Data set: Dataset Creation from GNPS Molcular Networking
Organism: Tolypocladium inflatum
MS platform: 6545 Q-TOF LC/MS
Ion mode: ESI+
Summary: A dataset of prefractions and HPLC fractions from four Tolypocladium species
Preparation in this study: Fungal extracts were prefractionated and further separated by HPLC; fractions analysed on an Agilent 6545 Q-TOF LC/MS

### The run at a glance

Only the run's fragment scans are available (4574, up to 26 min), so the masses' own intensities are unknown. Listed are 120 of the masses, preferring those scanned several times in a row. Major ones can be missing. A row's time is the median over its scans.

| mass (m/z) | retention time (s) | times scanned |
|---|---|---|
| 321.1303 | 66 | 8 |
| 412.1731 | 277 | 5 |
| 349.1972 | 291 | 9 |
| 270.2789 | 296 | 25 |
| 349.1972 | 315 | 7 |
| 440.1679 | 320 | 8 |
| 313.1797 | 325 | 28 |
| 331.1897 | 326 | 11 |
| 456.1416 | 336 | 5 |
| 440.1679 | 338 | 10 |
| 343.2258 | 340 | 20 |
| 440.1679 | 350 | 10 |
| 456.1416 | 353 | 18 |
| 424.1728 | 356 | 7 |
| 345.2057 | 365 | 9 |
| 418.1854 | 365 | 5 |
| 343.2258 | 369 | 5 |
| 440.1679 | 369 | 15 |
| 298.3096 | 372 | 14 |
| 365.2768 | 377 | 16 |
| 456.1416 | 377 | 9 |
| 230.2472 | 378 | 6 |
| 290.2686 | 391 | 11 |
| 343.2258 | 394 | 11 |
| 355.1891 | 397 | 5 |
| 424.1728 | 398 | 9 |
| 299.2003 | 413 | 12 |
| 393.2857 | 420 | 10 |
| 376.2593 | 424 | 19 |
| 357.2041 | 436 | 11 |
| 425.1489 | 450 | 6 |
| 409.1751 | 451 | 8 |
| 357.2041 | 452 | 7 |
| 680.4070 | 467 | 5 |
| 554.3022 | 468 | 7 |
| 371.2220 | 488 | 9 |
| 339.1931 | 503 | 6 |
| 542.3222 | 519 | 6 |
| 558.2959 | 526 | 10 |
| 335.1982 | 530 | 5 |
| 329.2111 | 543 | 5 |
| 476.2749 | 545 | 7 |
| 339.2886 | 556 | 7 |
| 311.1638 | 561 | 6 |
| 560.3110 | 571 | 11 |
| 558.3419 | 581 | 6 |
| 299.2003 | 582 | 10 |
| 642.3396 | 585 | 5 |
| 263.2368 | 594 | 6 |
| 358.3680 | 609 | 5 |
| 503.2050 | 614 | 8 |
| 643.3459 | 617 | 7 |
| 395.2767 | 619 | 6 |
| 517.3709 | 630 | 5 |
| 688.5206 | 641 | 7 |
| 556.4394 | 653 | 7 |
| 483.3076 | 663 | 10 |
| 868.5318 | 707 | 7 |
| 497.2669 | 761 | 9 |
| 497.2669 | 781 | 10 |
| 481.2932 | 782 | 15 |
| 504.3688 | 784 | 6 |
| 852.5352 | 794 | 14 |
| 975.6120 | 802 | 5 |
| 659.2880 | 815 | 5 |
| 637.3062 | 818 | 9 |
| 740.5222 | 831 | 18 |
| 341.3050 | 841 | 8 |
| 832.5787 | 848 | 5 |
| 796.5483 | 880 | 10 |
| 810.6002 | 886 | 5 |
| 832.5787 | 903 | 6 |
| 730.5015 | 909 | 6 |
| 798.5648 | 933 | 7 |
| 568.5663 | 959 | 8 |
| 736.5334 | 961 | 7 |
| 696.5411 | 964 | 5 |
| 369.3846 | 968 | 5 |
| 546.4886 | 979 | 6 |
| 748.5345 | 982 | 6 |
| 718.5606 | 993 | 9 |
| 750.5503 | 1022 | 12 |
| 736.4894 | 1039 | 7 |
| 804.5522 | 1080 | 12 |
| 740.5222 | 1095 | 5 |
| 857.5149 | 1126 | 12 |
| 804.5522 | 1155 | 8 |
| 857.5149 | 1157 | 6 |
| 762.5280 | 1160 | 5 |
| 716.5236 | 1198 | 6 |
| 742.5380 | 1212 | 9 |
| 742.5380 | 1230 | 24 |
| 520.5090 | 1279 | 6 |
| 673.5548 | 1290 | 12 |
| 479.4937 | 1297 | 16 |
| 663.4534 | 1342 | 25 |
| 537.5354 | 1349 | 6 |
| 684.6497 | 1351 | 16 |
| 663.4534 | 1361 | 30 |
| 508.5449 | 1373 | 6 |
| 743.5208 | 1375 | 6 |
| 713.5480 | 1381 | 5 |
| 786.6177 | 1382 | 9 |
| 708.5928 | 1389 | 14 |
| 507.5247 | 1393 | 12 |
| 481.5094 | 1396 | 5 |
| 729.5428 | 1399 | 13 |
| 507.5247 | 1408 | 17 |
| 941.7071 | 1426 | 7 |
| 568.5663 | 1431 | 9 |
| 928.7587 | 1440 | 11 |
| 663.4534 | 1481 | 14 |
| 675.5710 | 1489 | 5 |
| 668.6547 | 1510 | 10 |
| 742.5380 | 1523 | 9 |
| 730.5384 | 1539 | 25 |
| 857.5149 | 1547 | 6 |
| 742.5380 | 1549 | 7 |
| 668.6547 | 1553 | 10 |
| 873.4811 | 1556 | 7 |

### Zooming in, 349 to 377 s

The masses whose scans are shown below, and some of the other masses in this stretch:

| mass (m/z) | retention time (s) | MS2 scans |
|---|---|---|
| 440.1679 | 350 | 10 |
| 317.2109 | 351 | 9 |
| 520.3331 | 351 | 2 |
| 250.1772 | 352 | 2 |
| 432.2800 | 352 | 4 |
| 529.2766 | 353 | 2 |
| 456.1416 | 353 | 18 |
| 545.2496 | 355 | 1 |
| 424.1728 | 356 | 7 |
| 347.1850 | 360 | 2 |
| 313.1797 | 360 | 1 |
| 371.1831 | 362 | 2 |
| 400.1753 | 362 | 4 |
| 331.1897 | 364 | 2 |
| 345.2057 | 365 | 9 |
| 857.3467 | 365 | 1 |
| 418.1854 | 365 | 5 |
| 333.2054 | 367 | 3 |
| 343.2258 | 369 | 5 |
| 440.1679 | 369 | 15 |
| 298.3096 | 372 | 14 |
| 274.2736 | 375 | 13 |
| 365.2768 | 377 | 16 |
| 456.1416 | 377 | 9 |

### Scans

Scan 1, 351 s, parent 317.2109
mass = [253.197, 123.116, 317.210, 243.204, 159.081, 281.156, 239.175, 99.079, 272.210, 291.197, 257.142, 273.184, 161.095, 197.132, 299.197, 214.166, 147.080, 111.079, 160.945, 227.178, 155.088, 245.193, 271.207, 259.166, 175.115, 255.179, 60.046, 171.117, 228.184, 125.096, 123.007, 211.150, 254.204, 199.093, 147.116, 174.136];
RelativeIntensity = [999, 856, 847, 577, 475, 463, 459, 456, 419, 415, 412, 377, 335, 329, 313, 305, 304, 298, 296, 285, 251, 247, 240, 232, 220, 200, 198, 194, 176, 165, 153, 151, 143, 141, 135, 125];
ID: Ion formula probably C20H29O3+.

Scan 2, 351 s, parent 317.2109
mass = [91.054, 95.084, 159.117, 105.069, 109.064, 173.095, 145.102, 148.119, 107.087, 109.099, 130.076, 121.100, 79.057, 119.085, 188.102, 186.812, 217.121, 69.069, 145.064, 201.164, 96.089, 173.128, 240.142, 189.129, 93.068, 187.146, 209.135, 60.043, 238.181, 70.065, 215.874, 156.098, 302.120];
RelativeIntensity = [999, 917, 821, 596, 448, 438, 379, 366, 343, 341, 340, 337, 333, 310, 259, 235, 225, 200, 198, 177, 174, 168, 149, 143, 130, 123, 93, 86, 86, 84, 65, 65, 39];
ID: Likely formula C20H28O3 ([M+H]+, ion C20H29O3+).

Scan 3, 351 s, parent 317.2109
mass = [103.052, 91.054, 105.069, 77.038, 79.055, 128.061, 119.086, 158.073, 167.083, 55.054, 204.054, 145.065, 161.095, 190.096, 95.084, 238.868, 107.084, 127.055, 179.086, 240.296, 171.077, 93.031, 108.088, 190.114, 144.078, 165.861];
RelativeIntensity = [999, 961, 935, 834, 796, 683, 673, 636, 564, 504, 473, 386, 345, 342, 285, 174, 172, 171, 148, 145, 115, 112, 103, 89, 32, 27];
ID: Ion formula probably C20H29O3+.
Peak formulas, by exact mass: m/z 55.054 C4H7+; m/z 77.038 C6H5+; m/z 79.055 C6H7+; m/z 91.054 C7H7+; m/z 105.069 C8H9+; m/z 119.086 C9H11+; m/z 128.061 C10H8+•; m/z 145.065 C10H9O+; m/z 158.073 C11H10O+•

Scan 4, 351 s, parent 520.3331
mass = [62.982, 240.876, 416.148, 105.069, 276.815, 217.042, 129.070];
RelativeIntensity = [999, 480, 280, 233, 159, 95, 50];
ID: Ion formula C22H50NO12+; adduct and structure open. A better scan would help confirm this. Some main peaks are unassigned, so the spectrum may be mixed.

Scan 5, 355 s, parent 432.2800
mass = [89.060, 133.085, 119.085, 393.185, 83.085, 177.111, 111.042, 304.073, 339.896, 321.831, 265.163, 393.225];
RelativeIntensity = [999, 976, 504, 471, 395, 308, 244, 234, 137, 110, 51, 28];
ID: Ion formula C18H42NO10+; adduct and structure open. A better scan would help confirm this.

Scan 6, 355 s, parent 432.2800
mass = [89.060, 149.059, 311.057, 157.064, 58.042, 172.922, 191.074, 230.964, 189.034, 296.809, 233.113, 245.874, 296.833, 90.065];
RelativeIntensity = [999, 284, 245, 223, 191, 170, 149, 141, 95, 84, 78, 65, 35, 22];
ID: Likely Nonaethylene glycol, OCCOCCOCCOCCOCCOCCOCCOCCOCCO (C18H38O10, [M+NH4]+). A better scan would help confirm this.
Peak formulas, by exact mass: m/z 89.060 C4H9O2+ (*CCOCCO); m/z 149.059 C9H9O2+
Candidates for C18H38O10 [M+NH4]+, with the chance of each: 0.80 Nonaethylene glycol, OCCOCCOCCOCCOCCOCCOCCOCCOCCO; 0.20 other

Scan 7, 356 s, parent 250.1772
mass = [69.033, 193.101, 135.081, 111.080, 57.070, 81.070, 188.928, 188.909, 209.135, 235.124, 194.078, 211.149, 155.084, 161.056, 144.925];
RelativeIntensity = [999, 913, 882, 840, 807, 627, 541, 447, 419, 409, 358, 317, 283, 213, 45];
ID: By mass alone: 81.070 C6H9+, 57.070 C4H9+. Formula: undetermined. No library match.

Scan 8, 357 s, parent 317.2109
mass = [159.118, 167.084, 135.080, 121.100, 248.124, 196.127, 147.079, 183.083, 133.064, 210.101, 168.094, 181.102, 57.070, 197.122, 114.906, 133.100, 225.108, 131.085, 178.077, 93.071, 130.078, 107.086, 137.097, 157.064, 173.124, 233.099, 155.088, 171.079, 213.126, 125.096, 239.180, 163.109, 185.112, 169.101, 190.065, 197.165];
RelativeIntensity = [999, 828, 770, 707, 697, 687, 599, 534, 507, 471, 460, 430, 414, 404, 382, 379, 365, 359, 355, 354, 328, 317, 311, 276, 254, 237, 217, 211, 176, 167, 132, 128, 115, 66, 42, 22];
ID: Ion formula C20H29O3+; adduct and structure open. A better scan would help confirm this. Some main peaks are unassigned, so the spectrum may be mixed.

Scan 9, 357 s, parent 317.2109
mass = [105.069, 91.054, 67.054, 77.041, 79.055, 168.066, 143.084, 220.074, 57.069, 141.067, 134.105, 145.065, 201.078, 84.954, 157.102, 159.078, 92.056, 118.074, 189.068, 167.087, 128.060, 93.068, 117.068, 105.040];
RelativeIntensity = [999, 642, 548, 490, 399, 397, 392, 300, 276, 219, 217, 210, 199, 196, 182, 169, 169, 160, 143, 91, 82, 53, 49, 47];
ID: Ion formula probably C20H29O3+.

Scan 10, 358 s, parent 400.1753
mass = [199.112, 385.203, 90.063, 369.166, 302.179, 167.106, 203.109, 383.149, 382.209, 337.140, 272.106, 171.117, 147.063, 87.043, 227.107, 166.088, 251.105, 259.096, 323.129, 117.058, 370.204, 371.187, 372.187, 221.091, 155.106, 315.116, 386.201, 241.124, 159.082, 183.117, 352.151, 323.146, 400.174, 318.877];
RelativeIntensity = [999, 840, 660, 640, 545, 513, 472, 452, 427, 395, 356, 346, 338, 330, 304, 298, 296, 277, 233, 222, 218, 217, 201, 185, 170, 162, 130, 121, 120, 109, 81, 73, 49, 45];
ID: Ion formula probably C22H26NO6+. A better scan would help confirm this.

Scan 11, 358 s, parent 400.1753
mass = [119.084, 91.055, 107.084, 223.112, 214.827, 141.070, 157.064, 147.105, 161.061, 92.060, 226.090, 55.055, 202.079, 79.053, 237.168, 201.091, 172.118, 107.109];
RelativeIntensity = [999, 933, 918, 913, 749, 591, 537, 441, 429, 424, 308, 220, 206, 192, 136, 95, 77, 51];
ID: Ion formula probably C22H26NO6+. A better scan would help confirm this.

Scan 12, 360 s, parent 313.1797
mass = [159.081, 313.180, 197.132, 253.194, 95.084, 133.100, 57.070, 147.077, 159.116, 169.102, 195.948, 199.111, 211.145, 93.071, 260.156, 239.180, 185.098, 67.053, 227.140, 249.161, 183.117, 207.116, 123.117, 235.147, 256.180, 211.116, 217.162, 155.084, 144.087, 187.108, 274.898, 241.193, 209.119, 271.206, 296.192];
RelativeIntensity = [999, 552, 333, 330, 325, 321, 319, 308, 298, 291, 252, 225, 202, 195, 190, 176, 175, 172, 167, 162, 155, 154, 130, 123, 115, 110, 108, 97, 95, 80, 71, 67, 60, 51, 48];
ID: Ion formula probably C20H25O3+.
Peak formulas, by exact mass: m/z 57.070 C4H9+; m/z 123.117 C9H15+; m/z 159.081 C11H11O+; m/z 159.116 C12H15+; m/z 169.102 C13H13+; m/z 183.117 C14H15+; m/z 197.132 C15H17+; m/z 199.111 C14H15O+; m/z 239.180 C18H23+ loss of C2H2O3; m/z 260.156 C20H20+•; m/z 313.180 precursor
Candidates for C20H24O3 [M+H]+, with the chance of each: 0.21 trenbolone acetate, CC(=O)OC1CCC2C3CCC4=CC(=O)CCC4=C3C=CC12C; 0.79 other

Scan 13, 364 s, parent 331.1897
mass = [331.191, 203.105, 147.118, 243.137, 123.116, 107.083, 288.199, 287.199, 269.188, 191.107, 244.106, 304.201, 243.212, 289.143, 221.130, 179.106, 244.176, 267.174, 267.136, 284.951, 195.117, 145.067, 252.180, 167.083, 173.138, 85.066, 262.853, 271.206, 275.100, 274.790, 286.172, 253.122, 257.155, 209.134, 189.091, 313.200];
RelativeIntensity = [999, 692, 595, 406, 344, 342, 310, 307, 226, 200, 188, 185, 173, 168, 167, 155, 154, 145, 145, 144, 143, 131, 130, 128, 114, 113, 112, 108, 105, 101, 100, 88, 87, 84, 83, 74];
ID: Ion formula probably C20H27O4+. A better scan would help confirm this.

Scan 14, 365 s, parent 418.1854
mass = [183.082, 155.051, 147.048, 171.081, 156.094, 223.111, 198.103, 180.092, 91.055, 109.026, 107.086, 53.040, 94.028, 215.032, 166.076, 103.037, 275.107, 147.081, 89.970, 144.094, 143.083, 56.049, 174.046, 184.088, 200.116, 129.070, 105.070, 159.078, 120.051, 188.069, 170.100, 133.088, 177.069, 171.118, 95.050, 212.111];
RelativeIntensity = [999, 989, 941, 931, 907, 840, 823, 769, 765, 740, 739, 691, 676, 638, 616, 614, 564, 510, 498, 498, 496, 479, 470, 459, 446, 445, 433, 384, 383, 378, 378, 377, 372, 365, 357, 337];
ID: By mass alone: 105.070 C8H9+, 56.049 C3H6N+. Formula: undetermined. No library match.

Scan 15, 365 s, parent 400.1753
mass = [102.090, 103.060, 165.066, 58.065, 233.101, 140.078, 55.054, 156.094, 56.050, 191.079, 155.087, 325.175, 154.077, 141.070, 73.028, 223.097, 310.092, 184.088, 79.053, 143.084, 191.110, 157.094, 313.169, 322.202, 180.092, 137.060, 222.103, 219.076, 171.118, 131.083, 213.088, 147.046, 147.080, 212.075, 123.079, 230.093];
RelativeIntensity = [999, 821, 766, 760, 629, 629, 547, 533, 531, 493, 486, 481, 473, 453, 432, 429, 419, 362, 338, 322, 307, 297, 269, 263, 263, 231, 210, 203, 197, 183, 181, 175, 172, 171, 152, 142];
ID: Ion formula probably C22H26NO6+. A better scan would help confirm this.

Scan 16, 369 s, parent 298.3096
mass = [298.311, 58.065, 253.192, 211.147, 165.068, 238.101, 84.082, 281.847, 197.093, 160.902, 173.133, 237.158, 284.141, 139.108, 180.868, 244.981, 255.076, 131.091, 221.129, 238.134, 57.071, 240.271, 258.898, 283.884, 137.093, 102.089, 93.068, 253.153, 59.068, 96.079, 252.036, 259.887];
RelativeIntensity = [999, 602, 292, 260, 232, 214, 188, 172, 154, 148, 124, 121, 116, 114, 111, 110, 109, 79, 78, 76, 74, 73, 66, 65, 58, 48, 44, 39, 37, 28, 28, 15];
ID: Ion formula C19H40NO+; adduct and structure open. A better scan would help confirm this. Some main peaks are unassigned, so the spectrum may be mixed.

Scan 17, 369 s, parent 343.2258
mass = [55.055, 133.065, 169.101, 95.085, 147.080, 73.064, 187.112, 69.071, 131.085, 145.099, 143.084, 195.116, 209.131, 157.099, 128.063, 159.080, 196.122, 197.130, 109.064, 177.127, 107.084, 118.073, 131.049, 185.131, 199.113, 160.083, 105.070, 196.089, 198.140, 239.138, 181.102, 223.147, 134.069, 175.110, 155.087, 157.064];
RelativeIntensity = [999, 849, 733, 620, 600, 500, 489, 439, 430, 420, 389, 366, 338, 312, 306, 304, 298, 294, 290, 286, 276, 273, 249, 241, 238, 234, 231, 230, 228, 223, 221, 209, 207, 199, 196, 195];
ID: Ion formula C22H31O3+; adduct and structure open. A better scan would help confirm this.
Peak formulas, by exact mass: m/z 55.055 C4H7+; m/z 69.071 C5H9+; m/z 95.085 C7H11+; m/z 105.070 C8H9+; m/z 109.064 C7H9O+; m/z 128.063 C10H8+•; m/z 131.049 C9H7O+; m/z 133.065 C9H9O+; m/z 147.080 C10H11O+; m/z 157.064 C11H9O+; m/z 159.080 C11H11O+; m/z 169.101 C13H13+; m/z 177.127 C12H17O+; m/z 181.102 C14H13+; m/z 187.112 C13H15O+; m/z 195.116 C15H15+; m/z 196.089 C14H12O+•; m/z 198.140 C15H18+•; m/z 199.113 C14H15O+; m/z 223.147 C17H19+

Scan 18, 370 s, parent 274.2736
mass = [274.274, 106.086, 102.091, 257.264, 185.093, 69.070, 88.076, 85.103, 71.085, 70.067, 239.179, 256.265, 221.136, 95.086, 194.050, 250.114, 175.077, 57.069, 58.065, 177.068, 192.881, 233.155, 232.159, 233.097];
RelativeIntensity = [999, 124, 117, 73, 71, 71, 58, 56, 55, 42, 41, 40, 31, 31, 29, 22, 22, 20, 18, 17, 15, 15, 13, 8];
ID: Likely formula C16H35NO2 ([M+H]+, ion C16H36NO2+).

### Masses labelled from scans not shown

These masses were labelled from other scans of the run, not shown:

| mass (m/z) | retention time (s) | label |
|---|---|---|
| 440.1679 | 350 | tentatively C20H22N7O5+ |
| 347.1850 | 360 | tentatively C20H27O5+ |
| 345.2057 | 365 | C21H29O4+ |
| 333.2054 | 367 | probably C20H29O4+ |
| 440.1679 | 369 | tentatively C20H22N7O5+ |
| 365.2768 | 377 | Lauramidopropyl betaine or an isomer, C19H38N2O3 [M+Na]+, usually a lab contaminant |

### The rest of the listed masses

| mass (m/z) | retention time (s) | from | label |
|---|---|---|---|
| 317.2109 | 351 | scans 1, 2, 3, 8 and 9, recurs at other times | probably C20H28O3 [M+H]+ (perhaps background, or a peak's tail) |
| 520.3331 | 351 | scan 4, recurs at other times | probably C22H50NO12+ (the spectrum may be mixed) (perhaps background, or a peak's tail) |
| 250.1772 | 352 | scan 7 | no label |
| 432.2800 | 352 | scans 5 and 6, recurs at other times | likely Nonaethylene glycol, C18H38O10 [M+NH4]+, usually a lab contaminant (perhaps background, or a peak's tail) |
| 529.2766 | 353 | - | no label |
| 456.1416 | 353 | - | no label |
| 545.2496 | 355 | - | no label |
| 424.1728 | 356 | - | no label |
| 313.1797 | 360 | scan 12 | tentatively C20H25O3+ |
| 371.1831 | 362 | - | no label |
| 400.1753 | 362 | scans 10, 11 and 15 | tentatively C22H26NO6+ |
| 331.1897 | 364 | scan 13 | tentatively C20H27O4+ |
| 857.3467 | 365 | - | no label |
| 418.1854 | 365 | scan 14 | no label |
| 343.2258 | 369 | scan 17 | probably C22H31O3+ |
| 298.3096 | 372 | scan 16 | probably C19H40NO+ (the spectrum may be mixed) |
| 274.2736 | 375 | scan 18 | probably C16H35NO2 [M+H]+ |
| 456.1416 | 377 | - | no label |